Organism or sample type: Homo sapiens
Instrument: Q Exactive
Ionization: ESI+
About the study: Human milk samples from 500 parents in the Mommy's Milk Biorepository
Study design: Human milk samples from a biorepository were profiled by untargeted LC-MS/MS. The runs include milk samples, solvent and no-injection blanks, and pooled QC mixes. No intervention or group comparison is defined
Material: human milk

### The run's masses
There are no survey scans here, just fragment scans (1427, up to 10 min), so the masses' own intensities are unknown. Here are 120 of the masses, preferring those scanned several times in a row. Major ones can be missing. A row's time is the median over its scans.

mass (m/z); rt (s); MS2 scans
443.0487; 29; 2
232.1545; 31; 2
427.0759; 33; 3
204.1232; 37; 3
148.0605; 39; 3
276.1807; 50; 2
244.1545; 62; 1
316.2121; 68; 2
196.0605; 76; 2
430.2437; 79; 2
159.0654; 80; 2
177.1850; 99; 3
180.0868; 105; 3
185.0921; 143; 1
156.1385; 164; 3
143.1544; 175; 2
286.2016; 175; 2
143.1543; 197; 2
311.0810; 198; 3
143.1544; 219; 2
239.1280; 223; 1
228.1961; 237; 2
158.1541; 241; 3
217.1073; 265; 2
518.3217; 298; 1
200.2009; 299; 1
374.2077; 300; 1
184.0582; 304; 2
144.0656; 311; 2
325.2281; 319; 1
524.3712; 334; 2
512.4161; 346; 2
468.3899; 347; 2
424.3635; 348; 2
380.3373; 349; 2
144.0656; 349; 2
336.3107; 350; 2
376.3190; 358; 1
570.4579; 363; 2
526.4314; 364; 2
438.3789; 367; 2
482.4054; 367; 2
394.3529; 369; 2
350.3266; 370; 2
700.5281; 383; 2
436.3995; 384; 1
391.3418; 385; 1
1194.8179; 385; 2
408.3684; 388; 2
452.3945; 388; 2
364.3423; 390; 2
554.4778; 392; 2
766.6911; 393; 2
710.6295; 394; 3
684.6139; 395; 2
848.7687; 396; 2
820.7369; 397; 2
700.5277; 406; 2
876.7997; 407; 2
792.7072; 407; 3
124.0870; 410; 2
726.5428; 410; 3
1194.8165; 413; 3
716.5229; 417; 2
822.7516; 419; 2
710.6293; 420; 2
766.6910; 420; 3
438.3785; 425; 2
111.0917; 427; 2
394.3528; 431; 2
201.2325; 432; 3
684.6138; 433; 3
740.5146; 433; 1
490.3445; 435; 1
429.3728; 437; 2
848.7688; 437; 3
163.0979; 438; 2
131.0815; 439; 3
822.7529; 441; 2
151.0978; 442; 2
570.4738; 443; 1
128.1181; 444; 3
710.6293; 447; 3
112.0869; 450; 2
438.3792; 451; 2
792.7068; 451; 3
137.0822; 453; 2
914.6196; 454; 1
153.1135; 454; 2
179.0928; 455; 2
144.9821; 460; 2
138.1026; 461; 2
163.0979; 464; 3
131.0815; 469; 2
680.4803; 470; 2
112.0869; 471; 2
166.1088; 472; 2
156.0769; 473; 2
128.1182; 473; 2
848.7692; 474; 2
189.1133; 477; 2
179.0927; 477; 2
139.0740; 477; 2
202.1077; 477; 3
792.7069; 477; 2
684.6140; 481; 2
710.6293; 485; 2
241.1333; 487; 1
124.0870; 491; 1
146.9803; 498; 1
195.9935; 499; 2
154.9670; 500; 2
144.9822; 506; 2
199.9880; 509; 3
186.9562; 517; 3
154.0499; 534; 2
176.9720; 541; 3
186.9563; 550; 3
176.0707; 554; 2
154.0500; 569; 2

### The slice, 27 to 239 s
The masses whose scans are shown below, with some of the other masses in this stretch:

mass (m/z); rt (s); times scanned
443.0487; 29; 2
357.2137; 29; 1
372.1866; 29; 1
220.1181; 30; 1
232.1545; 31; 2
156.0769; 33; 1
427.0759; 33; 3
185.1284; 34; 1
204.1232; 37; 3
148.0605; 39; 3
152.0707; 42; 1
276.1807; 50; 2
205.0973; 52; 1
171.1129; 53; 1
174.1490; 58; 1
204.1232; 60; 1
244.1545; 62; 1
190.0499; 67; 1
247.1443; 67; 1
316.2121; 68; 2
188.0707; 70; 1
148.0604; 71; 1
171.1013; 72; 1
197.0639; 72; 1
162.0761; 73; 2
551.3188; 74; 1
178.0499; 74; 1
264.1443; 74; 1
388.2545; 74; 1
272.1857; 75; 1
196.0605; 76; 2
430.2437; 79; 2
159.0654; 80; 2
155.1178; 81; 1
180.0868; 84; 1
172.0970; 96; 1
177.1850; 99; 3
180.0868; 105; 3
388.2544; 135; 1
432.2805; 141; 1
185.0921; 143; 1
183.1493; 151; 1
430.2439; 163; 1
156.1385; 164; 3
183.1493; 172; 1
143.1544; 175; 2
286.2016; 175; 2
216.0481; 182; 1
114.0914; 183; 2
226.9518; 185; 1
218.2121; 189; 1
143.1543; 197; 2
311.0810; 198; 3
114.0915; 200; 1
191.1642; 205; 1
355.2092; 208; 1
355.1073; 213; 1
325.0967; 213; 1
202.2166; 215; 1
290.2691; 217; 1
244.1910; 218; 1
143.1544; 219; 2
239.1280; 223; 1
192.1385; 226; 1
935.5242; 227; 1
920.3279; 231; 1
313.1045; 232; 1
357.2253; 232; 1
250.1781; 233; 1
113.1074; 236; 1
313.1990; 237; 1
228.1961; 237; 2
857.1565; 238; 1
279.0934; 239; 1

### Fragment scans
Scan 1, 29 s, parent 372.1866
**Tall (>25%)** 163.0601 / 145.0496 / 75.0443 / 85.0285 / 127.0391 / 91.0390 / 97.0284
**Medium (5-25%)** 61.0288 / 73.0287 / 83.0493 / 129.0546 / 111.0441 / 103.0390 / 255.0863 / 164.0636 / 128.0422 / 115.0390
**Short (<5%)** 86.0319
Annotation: Ion C14H30NO10+, likely [M+NH4]+ of C14H26O10; structure open. Class: Organooxygen compounds.
Peak formulas, by exact mass:
- m/z 255.0863 C12H15O6+
- m/z 163.0601 C6H11O5+
- m/z 145.0496 C6H9O4+
- m/z 129.0546 C6H9O3+
- m/z 127.0391 C6H7O3+
- m/z 115.0390 C5H7O3+
- m/z 111.0441 C6H7O2+
- m/z 103.0390 C4H7O3+
- m/z 97.0284 C5H5O2+
- m/z 91.0390 C3H7O3+
- m/z 85.0285 C4H5O2+
- m/z 83.0493 C5H7O+
- m/z 75.0443 C3H7O2+
- m/z 73.0287 C3H5O2+
- m/z 61.0288 C2H5O2+

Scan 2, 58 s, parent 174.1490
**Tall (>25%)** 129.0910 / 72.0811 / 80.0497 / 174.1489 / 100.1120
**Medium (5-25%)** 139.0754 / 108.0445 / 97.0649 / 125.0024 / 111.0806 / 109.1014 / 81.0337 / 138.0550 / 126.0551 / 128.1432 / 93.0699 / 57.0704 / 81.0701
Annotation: Ion C9H20NO2+, likely [M+H]+ of C9H19NO2; structure open.
Peak formulas, by exact mass:
- m/z 174.1489 precursor
- m/z 129.0910 C7H13O2+ loss of C2H7N
- m/z 128.1432 C8H18N+ loss of CH2O2
- m/z 111.0806 C7H11O+
- m/z 109.1014 C8H13+
- m/z 100.1120 C6H14N+ loss of C3H6O2
- m/z 97.0649 C6H9O+
- m/z 93.0699 C7H9+
- m/z 81.0701 C6H9+
- m/z 81.0337 C5H5O+
- m/z 80.0497 C5H6N+
- m/z 72.0811 C4H10N+
- m/z 57.0704 C4H9+

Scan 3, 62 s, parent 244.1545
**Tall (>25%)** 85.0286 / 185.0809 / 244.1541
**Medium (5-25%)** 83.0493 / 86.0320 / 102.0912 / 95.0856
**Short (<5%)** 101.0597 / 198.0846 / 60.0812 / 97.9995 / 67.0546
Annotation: C12H22NO4, seen as [M]+: CAR 5:1. The chain is known only by its carbons and double bonds. Compound class: acylcarnitine.
Peak formulas, by exact mass:
- m/z 244.1541 precursor
- m/z 185.0809 C9H13O4+ loss of C3H9N
- m/z 101.0597 C5H9O2+
- m/z 85.0286 C4H5O2+
- m/z 83.0493 C5H7O+
- m/z 60.0812 C3H10N+

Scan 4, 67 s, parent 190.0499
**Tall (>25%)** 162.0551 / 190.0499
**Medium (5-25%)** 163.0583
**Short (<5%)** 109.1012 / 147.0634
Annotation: Ion C10H8NO3+, likely [M+H]+ of C10H7NO3; structure open.
Candidates for C10H7NO3 [M+H]+, with the chance of each:
- 0.41 Kynurenic acid, O=C(O)c1cc(=O)c2ccccc2[nH]1
- 0.07 (8-hydroxyquinolin-2-yl) formate, O=COc1ccc2cccc(O)c2n1
- 0.52 other
Peak formulas, by exact mass:
- m/z 190.0499 precursor
- m/z 162.0551 C9H8NO2+ loss of CO

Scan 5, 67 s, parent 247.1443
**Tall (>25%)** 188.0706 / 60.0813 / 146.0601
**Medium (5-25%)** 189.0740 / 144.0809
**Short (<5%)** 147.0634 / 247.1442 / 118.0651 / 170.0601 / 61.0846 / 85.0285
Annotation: Putatively Hypaphorine (C14H18N2O2, [M+H]+): C[N+](C)(C)C(Cc1c[nH]c2ccccc12)C(=O)[O-]. Compound class: Carboxylic acids and derivatives.
Peak formulas, by exact mass:
- m/z 247.1442 precursor
- m/z 188.0706 C11H10NO2+ loss of C3H9N
- m/z 170.0601 C11H8NO+
- m/z 146.0601 C9H8NO+
- m/z 144.0809 C10H10N+
- m/z 118.0651 C8H8N+
- m/z 60.0813 C3H10N+ protonated trimethylamine

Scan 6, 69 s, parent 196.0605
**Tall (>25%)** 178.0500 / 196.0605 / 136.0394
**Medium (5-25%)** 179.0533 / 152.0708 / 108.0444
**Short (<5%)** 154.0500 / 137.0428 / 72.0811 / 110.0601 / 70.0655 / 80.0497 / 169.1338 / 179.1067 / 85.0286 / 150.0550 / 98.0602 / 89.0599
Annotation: Ion C9H10NO4+, likely [M+H]+ of C9H9NO4; structure open.
Peak formulas, by exact mass:
- m/z 196.0605 precursor
- m/z 178.0500 C9H8NO3+ loss of H2O
- m/z 154.0500 C7H8NO3+ loss of C2H2O
- m/z 152.0708 C8H10NO2+ loss of CO2
- m/z 136.0394 C7H6NO2+ loss of C2H4O2
- m/z 108.0444 C6H6NO+ loss of C3H4O3

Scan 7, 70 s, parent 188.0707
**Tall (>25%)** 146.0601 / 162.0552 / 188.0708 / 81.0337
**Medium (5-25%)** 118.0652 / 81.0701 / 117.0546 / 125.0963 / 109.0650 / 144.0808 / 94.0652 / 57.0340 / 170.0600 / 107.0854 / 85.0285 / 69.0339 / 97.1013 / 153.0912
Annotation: Ion formula C11H10NO2+; adduct and structure open.
Peak formulas, by exact mass:
- m/z 188.0708 precursor
- m/z 170.0600 C11H8NO+ loss of H2O
- m/z 162.0552 C9H8NO2+ loss of C2H2
- m/z 146.0601 C9H8NO+ loss of C2H2O
- m/z 144.0808 C10H10N+ loss of CO2
- m/z 118.0652 C8H8N+ loss of C3H2O2
- m/z 85.0285 C4H5O2+
- m/z 81.0337 C5H5O+
- m/z 69.0339 C4H5O+
- m/z 57.0340 C3H5O+

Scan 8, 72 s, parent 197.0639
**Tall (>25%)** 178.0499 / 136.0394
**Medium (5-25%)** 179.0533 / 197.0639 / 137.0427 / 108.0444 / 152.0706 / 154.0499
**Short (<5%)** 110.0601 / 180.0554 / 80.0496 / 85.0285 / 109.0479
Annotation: [M+H]+ of C9H9NO4, probably N-Acetyl Mesalazine, CC(=O)Nc1ccc(O)c(C(=O)O)c1. Class: Benzene and substituted derivatives. The selected precursor is its M+1 isotope peak.

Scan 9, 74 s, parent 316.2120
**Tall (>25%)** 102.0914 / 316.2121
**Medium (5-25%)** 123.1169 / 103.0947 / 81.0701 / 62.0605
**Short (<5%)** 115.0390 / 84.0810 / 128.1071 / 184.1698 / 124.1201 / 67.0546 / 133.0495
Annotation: Ion C16H30NO5+, likely [M+H]+ of C16H29NO5; structure open. Class: Fatty Acyls.
Candidates for C16H29NO5 [M+H]+, with the chance of each:
- 0.11 COC(=O)CCC(=O)OCCN1C(C)(C)CC(O)CC1(C)C
- 0.03 CC1(C)CC(OC(=O)CCCC(=O)O)CC(C)(C)N1CCO (in silico)
- 0.03 COC(=O)CCC(=O)OC1CC(C)(C)N(CCO)C(C)(C)C1 (in silico)
- 0.83 other
Peak formulas, by exact mass:
- m/z 316.2121 precursor
- m/z 123.1169 C9H15+
- m/z 115.0390 C5H7O3+
- m/z 102.0914 C5H12NO+
- m/z 81.0701 C6H9+
- m/z 62.0605 C2H8NO+

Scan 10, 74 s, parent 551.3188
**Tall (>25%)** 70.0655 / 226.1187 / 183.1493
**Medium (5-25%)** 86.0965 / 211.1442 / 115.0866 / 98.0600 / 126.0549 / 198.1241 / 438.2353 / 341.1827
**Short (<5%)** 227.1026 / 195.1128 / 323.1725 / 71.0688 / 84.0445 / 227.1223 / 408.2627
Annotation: Ion C26H43N6O7+, likely [M+H]+ of C26H42N6O7; structure open. Class: Polypeptides.
Peak formulas, by exact mass:
- m/z 438.2353 C20H32N5O6+
- m/z 341.1827 C15H25N4O5+
- m/z 227.1026 C10H15N2O4+
- m/z 226.1187 C10H16N3O3+
- m/z 211.1442 C11H19N2O2+
- m/z 198.1241 C9H16N3O2+
- m/z 195.1128 C10H15N2O2+
- m/z 183.1493 C10H19N2O+
- m/z 126.0549 C6H8NO2+
- m/z 115.0866 C5H11N2O+
- m/z 98.0600 C5H8NO+
- m/z 86.0965 C5H12N+
- m/z 70.0655 C4H8N+

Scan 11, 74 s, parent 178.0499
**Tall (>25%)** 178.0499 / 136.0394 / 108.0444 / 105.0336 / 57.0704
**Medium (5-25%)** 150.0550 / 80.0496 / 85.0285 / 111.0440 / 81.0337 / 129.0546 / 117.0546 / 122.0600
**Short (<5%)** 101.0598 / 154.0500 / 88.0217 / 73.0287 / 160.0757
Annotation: Ion formula C9H8NO3+; adduct and structure open.
Peak formulas, by exact mass:
- m/z 178.0499 precursor
- m/z 150.0550 C8H8NO2+ loss of CO
- m/z 136.0394 C7H6NO2+ loss of C2H2O
- m/z 122.0600 C7H8NO+ loss of C2O2
- m/z 111.0440 C6H7O2+ loss of C3HNO
- m/z 108.0444 C6H6NO+ loss of C3H2O2
- m/z 105.0336 C7H5O+ loss of C2H3NO2
- m/z 85.0285 C4H5O2+ loss of C5H3NO
- m/z 81.0337 C5H5O+ loss of C4H3NO2
- m/z 80.0496 C5H6N+ loss of C4H2O3
- m/z 73.0287 C3H5O2+

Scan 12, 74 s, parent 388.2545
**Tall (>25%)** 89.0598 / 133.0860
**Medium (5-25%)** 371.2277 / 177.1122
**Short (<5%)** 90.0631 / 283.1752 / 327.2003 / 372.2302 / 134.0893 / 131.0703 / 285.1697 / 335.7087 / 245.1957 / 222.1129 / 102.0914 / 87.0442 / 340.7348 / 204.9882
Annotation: [M+NH4]+ of C16H34O9: Octaethylene glycol, OCCOCCOCCOCCOCCOCCOCCOCCO, or an isomer much like it. Class: Organooxygen compounds.
Candidates for C16H34O9 [M+NH4]+, with the chance of each:
- 0.44 Octaethylene glycol, OCCOCCOCCOCCOCCOCCOCCOCCO
- 0.56 other
Peak formulas, by exact mass:
- m/z 371.2277 C16H35O9+ loss of NH3
- m/z 177.1122 C8H17O4+
- m/z 133.0860 C6H13O3+
- m/z 89.0598 C4H9O2+

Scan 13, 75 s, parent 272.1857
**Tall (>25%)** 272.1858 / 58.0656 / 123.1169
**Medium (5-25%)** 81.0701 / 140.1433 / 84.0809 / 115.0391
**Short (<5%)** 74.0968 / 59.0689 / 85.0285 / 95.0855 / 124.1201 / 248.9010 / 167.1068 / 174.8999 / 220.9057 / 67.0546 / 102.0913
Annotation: Ion C14H26NO4+, likely [M+H]+ of C14H25NO4; structure open. Class: Fatty Acyls.
Candidates for C14H25NO4 [M+H]+, with the chance of each:
- 0.25 COC(=O)CCC(=O)OC1CC(C)(C)NC(C)(C)C1
- 0.23 CC1(C)CC(OC(=O)CCCC(=O)O)CC(C)(C)N1
- 0.04 CC(CC(=O)OC1CC(C)(C)NC(C)(C)C1)C(=O)O
- 0.48 other
Peak formulas, by exact mass:
- m/z 272.1858 precursor
- m/z 140.1433 C9H18N+
- m/z 123.1169 C9H15+
- m/z 115.0391 C5H7O3+
- m/z 84.0809 C5H10N+
- m/z 81.0701 C6H9+
- m/z 58.0656 C3H8N+

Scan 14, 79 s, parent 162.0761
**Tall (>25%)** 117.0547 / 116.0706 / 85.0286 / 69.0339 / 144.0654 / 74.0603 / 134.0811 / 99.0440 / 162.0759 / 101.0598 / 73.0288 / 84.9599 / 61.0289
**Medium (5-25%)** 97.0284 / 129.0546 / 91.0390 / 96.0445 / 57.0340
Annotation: Level 4: C6H11NO4 | [M+H]+.
Peak formulas, by exact mass:
- m/z 162.0759 precursor
- m/z 144.0654 C6H10NO3+ loss of H2O
- m/z 134.0811 C5H12NO3+ loss of CO
- m/z 117.0547 C5H9O3+ loss of CH3NO
- m/z 116.0706 C5H10NO2+ loss of CH2O2
- m/z 101.0598 C5H9O2+ loss of CH3NO2
- m/z 99.0440 C5H7O2+ loss of CH5NO2
- m/z 97.0284 C5H5O2+
- m/z 96.0445 C5H6NO+
- m/z 91.0390 C3H7O3+ loss of C3H5NO
- m/z 85.0286 C4H5O2+ loss of C2H7NO2
- m/z 74.0603 C3H8NO+ loss of C3H4O3
- m/z 73.0288 C3H5O2+ loss of C3H7NO2
- m/z 69.0339 C4H5O+ loss of C2H7NO3
- m/z 61.0289 C2H5O2+
- m/z 57.0340 C3H5O+

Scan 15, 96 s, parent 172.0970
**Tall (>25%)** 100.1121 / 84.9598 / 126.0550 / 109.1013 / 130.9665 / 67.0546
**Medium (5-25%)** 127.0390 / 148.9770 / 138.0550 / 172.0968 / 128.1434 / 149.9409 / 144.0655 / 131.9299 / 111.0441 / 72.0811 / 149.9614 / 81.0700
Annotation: Ion formula C8H14NO3+; adduct and structure open.
Peak formulas, by exact mass:
- m/z 172.0968 precursor
- m/z 144.0655 C6H10NO3+ loss of C2H4
- m/z 138.0550 C7H8NO2+
- m/z 127.0390 C6H7O3+ loss of C2H7N
- m/z 126.0550 C6H8NO2+ loss of C2H6O
- m/z 111.0441 C6H7O2+ loss of C2H7NO
- m/z 100.1121 C6H14N+ loss of C2O3
- m/z 81.0700 C6H9+ loss of C2H5NO3
- m/z 72.0811 C4H10N+
- m/z 67.0546 C5H7+

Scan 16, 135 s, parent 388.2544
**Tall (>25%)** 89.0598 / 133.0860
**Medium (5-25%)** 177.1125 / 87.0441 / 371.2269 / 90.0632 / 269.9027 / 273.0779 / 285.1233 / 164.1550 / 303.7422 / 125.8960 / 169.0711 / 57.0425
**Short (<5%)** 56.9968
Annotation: [M+NH4]+ of C16H34O9: Octaethylene glycol, OCCOCCOCCOCCOCCOCCOCCOCCO, or an isomer much like it. Class: Organooxygen compounds.
Candidates for C16H34O9 [M+NH4]+, with the chance of each:
- 0.48 Octaethylene glycol, OCCOCCOCCOCCOCCOCCOCCOCCO
- 0.52 other
Peak formulas, by exact mass:
- m/z 371.2269 C16H35O9+ loss of NH3
- m/z 177.1125 C8H17O4+
- m/z 169.0711 C5H13O6+
- m/z 133.0860 C6H13O3+
- m/z 89.0598 C4H9O2+
- m/z 87.0441 C4H7O2+
- m/z 56.9968 C2HO2+

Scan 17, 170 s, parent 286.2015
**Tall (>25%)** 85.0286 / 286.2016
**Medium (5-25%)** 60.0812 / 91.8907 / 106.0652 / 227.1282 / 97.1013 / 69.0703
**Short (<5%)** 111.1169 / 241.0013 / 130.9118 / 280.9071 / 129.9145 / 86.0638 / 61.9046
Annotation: Level 3: CAR 8:1 | C15H27NO4 | [M+H]+. The chain is known only by its carbons and double bonds.
Peak formulas, by exact mass:
- m/z 286.2016 precursor
- m/z 227.1282 C12H19O4+ loss of C3H9N
- m/z 111.1169 C8H15+
- m/z 106.0652 C7H8N+
- m/z 97.1013 C7H13+
- m/z 85.0286 C4H5O2+
- m/z 69.0703 C5H9+
- m/z 60.0812 C3H10N+

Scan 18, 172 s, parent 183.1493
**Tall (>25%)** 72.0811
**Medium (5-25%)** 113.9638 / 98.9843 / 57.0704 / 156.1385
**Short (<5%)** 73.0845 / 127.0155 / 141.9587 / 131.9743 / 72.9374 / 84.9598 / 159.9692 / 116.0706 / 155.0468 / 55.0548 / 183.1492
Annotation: Ion C10H19N2O+, likely [M+H]+ of C10H18N2O; structure open.
Peak formulas, by exact mass:
- m/z 183.1492 precursor
- m/z 156.1385 C9H18NO+ loss of HCN
- m/z 72.0811 C4H10N+
- m/z 57.0704 C4H9+

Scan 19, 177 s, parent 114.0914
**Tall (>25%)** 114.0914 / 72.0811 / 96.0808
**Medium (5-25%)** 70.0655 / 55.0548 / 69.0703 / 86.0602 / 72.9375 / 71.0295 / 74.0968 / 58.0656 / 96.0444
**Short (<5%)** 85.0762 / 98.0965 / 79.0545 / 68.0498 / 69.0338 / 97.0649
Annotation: Ion formula C6H12NO+; adduct and structure open.
Peak formulas, by exact mass:
- m/z 114.0914 precursor
- m/z 96.0808 C6H10N+ loss of H2O
- m/z 86.0602 C4H8NO+ loss of C2H4
- m/z 79.0545 C6H7+ loss of H2O + NH3
- m/z 72.0811 C4H10N+ loss of C2H2O
- m/z 70.0655 C4H8N+ loss of C2H4O
- m/z 69.0703 C5H9+ loss of CH3NO
- m/z 68.0498 C4H6N+ loss of C2H6O
- m/z 58.0656 C3H8N+ loss of C3H4O
- m/z 55.0548 C4H7+ loss of C2H5NO

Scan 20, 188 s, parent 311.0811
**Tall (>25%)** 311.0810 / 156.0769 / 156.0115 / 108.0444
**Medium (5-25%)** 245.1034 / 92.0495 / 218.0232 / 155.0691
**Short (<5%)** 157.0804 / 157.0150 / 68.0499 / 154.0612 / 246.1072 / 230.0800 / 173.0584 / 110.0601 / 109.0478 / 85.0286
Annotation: Putatively Sulfadimethoxine (C12H14N4O4S, [M+H]+): COc1cc(NS(=O)(=O)c2ccc(N)cc2)nc(OC)n1 Ambiguous: Sulfadoxine (COc1ncnc(NS(=O)(=O)c2ccc(N)cc2)c1OC) fits too. Compound class: Benzenoids > Benzene and substituted derivatives.
Peak formulas, by exact mass:
- m/z 311.0810 precursor
- m/z 245.1034 C12H13N4O2+ loss of H2O2S
- m/z 218.0232 C6H8N3O4S+ loss of C6H7N
- m/z 156.0769 C6H10N3O2+
- m/z 156.0115 C6H6NO2S+
- m/z 154.0612 C6H8N3O2+
- m/z 110.0601 C6H8NO+
- m/z 108.0444 C6H6NO+
- m/z 92.0495 C6H6N+

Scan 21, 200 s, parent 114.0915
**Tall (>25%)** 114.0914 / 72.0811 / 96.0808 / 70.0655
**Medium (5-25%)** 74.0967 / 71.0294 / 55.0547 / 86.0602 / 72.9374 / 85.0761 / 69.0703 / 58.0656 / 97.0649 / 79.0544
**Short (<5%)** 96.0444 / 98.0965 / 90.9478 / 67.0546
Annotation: Ion formula C6H12NO+; adduct and structure open.
Peak formulas, by exact mass:
- m/z 114.0914 precursor
- m/z 97.0649 C6H9O+ loss of NH3
- m/z 96.0808 C6H10N+ loss of H2O
- m/z 86.0602 C4H8NO+ loss of C2H4
- m/z 79.0544 C6H7+ loss of H2O + NH3
- m/z 72.0811 C4H10N+ loss of C2H2O
- m/z 70.0655 C4H8N+ loss of C2H4O
- m/z 69.0703 C5H9+ loss of CH3NO
- m/z 67.0546 C5H7+ loss of CH5NO
- m/z 58.0656 C3H8N+ loss of C3H4O
- m/z 55.0547 C4H7+ loss of C2H5NO

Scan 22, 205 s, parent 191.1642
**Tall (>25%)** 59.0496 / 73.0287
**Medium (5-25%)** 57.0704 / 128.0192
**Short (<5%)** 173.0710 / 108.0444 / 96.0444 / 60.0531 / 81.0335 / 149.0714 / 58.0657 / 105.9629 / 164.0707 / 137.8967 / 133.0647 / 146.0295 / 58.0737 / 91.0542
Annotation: Ion C10H23O3+, likely [M+H]+ of C10H22O3; structure open. Class: Organooxygen compounds.
Candidates for C10H22O3 [M+H]+, with the chance of each:
- 0.22 1-(1-butoxypropan-2-yloxy)propan-2-ol, CCCCOCC(C)OCC(C)O
- 0.06 2-(2-butoxypropoxy)propan-1-ol, CCCCOC(C)COC(C)CO
- 0.04 3-(3-butoxypropoxy)propan-1-ol, CCCCOCCCOCCCO (in silico)
- 0.68 other
Peak formulas, by exact mass:
- m/z 73.0287 C3H5O2+
- m/z 59.0496 C3H7O+
- m/z 57.0704 C4H9+

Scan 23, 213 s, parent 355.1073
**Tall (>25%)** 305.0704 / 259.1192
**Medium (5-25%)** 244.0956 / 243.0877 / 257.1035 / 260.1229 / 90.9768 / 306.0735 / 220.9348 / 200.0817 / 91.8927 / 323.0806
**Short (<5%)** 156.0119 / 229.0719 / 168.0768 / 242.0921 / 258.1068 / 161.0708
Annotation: Ion C14H19N4O5S+, likely [M+H]+ of C14H18N4O5S; structure open.
Peak formulas, by exact mass:
- m/z 323.0806 C13H15N4O4S+ loss of CH4O
- m/z 305.0704 C13H13N4O3S+
- m/z 259.1192 C13H15N4O2+ loss of CH4O3S
- m/z 257.1035 C13H13N4O2+
- m/z 244.0956 C12H12N4O2+•
- m/z 243.0877 C12H11N4O2+
- m/z 229.0719 C11H9N4O2+
- m/z 200.0817 C11H10N3O+
- m/z 156.0119 C6H6NO2S+

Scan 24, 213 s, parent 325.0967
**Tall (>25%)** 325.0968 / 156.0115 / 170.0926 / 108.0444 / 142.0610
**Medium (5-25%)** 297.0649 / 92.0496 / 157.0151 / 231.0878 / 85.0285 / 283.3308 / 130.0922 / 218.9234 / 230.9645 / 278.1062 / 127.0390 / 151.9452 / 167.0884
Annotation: Ion C13H17N4O4S+, likely [M+H]+ of C13H16N4O4S; structure open. Class: Benzene and substituted derivatives.
Candidates for C13H16N4O4S [M+H]+, with the chance of each:
- 0.09 CCOc1nc(NS(=O)(=O)c2ccc(N)cc2)cc(OC)n1 (in silico)
- 0.05 CCOc1cc(NS(=O)(=O)c2ccc(N)cc2)nc(OC)n1 (in silico)
- 0.03 CCOc1cc(OC)nc(NS(=O)(=O)c2ccc(N)cc2)n1 (in silico)
- 0.83 other
Peak formulas, by exact mass:
- m/z 325.0968 precursor
- m/z 297.0649 C11H13N4O4S+ loss of C2H4
- m/z 231.0878 C11H11N4O2+ loss of C2H6O2S
- m/z 170.0926 C7H12N3O2+
- m/z 167.0884 C10H15S+
- m/z 156.0115 C6H6NO2S+
- m/z 142.0610 C5H8N3O2+
- m/z 127.0390 C6H7O3+
- m/z 108.0444 C6H6NO+
- m/z 92.0496 C6H6N+
- m/z 85.0285 C4H5O2+

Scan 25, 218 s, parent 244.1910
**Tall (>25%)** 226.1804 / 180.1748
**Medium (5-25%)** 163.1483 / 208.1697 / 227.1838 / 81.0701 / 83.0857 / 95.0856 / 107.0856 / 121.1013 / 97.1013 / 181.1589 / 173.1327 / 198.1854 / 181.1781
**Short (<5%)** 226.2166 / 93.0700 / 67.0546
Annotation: Ion C13H26NO3+, likely [M+H]+ of C13H25NO3; structure open. Class: Fatty Acyls.
Candidates for C13H25NO3 [M+H]+, with the chance of each:
- 0.21 13-amino-13-oxotridecanoic acid, NC(=O)CCCCCCCCCCCC(=O)O (in silico)
- 0.79 other
Peak formulas, by exact mass:
- m/z 226.1804 C13H24NO2+ loss of H2O
- m/z 208.1697 C13H22NO+ loss of 2 H2O
- m/z 198.1854 C12H24NO+ loss of CH2O2
- m/z 181.1589 C12H21O+ loss of CH5NO2
- m/z 180.1748 C12H22N+ loss of CH2O2 + H2O
- m/z 173.1327 C13H17+
- m/z 163.1483 C12H19+
- m/z 121.1013 C9H13+
- m/z 107.0856 C8H11+
- m/z 97.1013 C7H13+
- m/z 95.0856 C7H11+
- m/z 93.0700 C7H9+
- m/z 83.0857 C6H11+
- m/z 81.0701 C6H9+

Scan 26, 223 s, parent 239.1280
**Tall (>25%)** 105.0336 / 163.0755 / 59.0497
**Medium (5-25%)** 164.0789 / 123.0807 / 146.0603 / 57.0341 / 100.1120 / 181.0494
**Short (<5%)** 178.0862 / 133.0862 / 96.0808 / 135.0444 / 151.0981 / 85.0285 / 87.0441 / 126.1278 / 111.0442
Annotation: Ion C13H19O4+, likely [M+H]+ of C13H18O4; structure open. Class: Benzene and substituted derivatives.
Candidates for C13H18O4 [M+H]+, with the chance of each:
- 0.05 1-(1-hydroxypropan-2-yloxy)propan-2-yl benzoate, CC(CO)OCC(C)OC(=O)c1ccccc1
- 0.04 3-(3-hydroxypropoxy)propyl benzoate, O=C(OCCCOCCCO)c1ccccc1
- 0.03 1-(2-hydroxypropoxy)propan-2-yl benzoate, CC(O)COCC(C)OC(=O)c1ccccc1
- 0.88 other
Peak formulas, by exact mass:
- m/z 181.0494 C9H9O4+ loss of C4H10
- m/z 163.0755 C10H11O2+ loss of C3H8O2
- m/z 135.0444 C8H7O2+
- m/z 133.0862 C6H13O3+
- m/z 123.0807 C8H11O+
- m/z 105.0336 C7H5O+
- m/z 59.0497 C3H7O+
- m/z 57.0341 C3H5O+

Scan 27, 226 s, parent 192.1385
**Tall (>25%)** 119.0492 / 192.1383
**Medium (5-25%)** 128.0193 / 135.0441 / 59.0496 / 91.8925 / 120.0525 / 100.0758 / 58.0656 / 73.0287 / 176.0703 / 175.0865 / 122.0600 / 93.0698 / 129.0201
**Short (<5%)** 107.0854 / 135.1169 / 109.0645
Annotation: Ion formula C12H18NO+; adduct and structure open. Class: Benzene and substituted derivatives.
Peak formulas, by exact mass:
- m/z 192.1383 precursor
- m/z 135.1169 C10H15+ loss of C2H3NO
- m/z 122.0600 C7H8NO+ loss of C5H10
- m/z 119.0492 C8H7O+ loss of C4H11N
- m/z 109.0645 C7H9O+ loss of C5H9N
- m/z 107.0854 C8H11+ loss of C4H7NO
- m/z 100.0758 C5H10NO+ loss of C7H8
- m/z 93.0698 C7H9+ loss of C5H9NO
- m/z 59.0496 C3H7O+
- m/z 58.0656 C3H8N+

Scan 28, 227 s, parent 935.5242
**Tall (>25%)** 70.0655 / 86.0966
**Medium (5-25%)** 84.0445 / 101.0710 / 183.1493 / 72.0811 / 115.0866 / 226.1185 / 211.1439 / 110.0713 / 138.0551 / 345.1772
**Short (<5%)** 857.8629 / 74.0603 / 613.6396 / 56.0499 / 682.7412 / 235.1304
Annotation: Small ions: 138.0551 C7H8NO2+, 115.0866 C5H11N2O+, 110.0713 C5H8N3+, 101.0710 C4H9N2O+, 86.0966 C5H12N+, 84.0445 C4H6NO+, 72.0811 C4H10N+, 70.0655 C4H8N+. Commonly read as 86.0966 (leucine or isoleucine immonium), 84.0445 (glutamate or glutamine fragment), 70.0655 (proline immonium), though other structures fit.

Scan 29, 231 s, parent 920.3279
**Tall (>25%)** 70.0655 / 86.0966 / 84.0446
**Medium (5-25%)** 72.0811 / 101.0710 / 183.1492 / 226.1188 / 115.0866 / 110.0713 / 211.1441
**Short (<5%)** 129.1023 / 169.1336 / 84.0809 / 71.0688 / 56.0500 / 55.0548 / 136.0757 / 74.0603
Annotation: Small ions: 115.0866 C5H11N2O+, 110.0713 C5H8N3+, 101.0710 C4H9N2O+, 86.0966 C5H12N+, 84.0446 C4H6NO+, 72.0811 C4H10N+, 70.0655 C4H8N+. Commonly read as 86.0966 (leucine or isoleucine immonium), 84.0446 (glutamate or glutamine fragment), 70.0655 (proline immonium), though other structures fit.

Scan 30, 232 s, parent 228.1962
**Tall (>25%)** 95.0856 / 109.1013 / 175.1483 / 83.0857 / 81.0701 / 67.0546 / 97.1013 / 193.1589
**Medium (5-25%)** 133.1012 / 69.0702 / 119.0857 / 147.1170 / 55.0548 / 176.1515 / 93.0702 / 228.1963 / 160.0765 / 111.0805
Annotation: Ion formula C13H26NO2+; adduct and structure open. Class: Fatty Acyls.
Peak formulas, by exact mass:
- m/z 228.1963 precursor
- m/z 193.1589 C13H21O+ loss of H2O + NH3
- m/z 175.1483 C13H19+ loss of 2 H2O + NH3
- m/z 147.1170 C11H15+
- m/z 133.1012 C10H13+
- m/z 119.0857 C9H11+
- m/z 111.0805 C7H11O+
- m/z 109.1013 C8H13+
- m/z 97.1013 C7H13+
- m/z 95.0856 C7H11+
- m/z 93.0702 C7H9+
- m/z 83.0857 C6H11+
- m/z 81.0701 C6H9+
- m/z 69.0702 C5H9+
- m/z 67.0546 C5H7+
- m/z 55.0548 C4H7+

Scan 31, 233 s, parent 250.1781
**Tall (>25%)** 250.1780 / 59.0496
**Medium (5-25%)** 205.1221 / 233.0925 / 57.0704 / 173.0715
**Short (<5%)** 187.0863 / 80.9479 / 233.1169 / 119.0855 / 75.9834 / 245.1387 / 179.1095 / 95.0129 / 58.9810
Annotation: Tentatively 13-aminotridec-8-enoic acid, NCCCCC=CCCCCCCC(=O)O or a related isomer (C13H25NO2, [M+Na]+). Class: Fatty Acyls. This ion alone may not settle the call.
Peak formulas, by exact mass:
- m/z 250.1780 precursor
- m/z 119.0855 C9H11+
- m/z 59.0496 C3H7O+
- m/z 57.0704 C4H9+

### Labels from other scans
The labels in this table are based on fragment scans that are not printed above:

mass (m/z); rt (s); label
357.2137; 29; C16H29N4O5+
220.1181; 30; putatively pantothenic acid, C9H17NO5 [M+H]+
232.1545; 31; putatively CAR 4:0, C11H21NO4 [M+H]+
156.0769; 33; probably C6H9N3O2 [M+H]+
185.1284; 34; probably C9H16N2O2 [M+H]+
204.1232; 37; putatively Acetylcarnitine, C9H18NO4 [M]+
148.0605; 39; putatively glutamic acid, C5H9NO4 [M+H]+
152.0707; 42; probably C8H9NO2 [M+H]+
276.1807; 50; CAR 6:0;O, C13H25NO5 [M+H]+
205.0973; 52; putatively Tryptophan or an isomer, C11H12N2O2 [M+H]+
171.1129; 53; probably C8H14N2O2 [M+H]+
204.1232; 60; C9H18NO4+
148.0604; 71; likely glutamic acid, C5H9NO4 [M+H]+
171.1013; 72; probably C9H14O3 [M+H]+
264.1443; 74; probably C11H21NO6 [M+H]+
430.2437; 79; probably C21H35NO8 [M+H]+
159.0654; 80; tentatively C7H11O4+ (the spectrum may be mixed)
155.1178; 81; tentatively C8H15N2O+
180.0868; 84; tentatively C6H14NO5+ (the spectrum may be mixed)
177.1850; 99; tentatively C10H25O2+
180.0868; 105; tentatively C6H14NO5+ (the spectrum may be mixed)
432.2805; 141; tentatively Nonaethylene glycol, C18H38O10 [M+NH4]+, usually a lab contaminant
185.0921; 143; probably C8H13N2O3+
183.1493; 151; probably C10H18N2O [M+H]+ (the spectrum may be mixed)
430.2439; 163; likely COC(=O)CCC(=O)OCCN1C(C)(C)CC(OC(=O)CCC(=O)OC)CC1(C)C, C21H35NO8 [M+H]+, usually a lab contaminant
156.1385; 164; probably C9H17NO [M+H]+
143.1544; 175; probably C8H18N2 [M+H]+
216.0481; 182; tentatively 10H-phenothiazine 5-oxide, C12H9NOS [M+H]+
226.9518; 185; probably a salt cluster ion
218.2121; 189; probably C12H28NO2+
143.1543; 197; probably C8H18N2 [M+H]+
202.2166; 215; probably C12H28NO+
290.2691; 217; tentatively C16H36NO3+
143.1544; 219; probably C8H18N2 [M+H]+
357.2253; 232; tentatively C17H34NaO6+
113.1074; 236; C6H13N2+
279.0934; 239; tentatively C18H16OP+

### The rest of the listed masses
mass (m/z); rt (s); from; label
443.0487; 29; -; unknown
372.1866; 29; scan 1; probably C14H26O10 [M+NH4]+
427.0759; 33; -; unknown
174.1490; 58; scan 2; probably C9H19NO2 [M+H]+
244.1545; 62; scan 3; putatively CAR 5:1, C12H22NO4 [M]+
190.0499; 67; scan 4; probably C10H7NO3 [M+H]+
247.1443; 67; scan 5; putatively Hypaphorine, C14H18N2O2 [M+H]+
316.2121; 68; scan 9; probably C16H29NO5 [M+H]+
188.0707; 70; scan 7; C11H10NO2+
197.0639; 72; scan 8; perhaps an isotope peak of C9H10NO4+
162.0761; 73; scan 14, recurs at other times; probably C6H11NO4 [M+H]+ (perhaps background, or a peak's tail)
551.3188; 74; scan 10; probably C26H42N6O7 [M+H]+
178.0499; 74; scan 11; C9H8NO3+
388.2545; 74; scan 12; Octaethylene glycol or an isomer, C16H34O9 [M+NH4]+, usually a lab contaminant
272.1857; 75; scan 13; probably C14H25NO4 [M+H]+
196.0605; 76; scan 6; probably C9H9NO4 [M+H]+
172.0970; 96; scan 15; C8H14NO3+
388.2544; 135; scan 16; Octaethylene glycol or an isomer, C16H34O9 [M+NH4]+, usually a lab contaminant
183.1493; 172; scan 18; probably C10H18N2O [M+H]+
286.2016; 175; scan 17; CAR 8:1, C15H27NO4 [M+H]+
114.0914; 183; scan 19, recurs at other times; C6H12NO+ (perhaps background, or a peak's tail)
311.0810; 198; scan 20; putatively Sulfadimethoxine or an isomer, C12H14N4O4S [M+H]+, often an added standard
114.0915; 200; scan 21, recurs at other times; C6H12NO+ (perhaps background, or a peak's tail)
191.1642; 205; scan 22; probably C10H22O3 [M+H]+
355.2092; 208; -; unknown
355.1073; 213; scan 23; probably C14H18N4O5S [M+H]+
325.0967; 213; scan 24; probably C13H16N4O4S [M+H]+
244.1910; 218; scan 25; probably C13H25NO3 [M+H]+
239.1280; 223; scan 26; probably C13H18O4 [M+H]+
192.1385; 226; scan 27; C12H18NO+
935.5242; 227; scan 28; unknown
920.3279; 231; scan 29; unknown
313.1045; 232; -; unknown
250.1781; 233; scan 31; tentatively 13-aminotridec-8-enoic acid or an isomer, C13H25NO2 [M+Na]+
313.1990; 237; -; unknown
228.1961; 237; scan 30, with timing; probably [M+H]+ of the molecule that gives 250.1781 (tentatively 13-aminotridec-8-enoic acid or an isomer)
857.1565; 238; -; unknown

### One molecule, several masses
- At 233 s, 2 masses probably come from one molecule, tentatively 13-aminotridec-8-enoic acid or an isomer (C13H25NO2): 250.1781 [M+Na]+ and 228.1961 [M+H]+.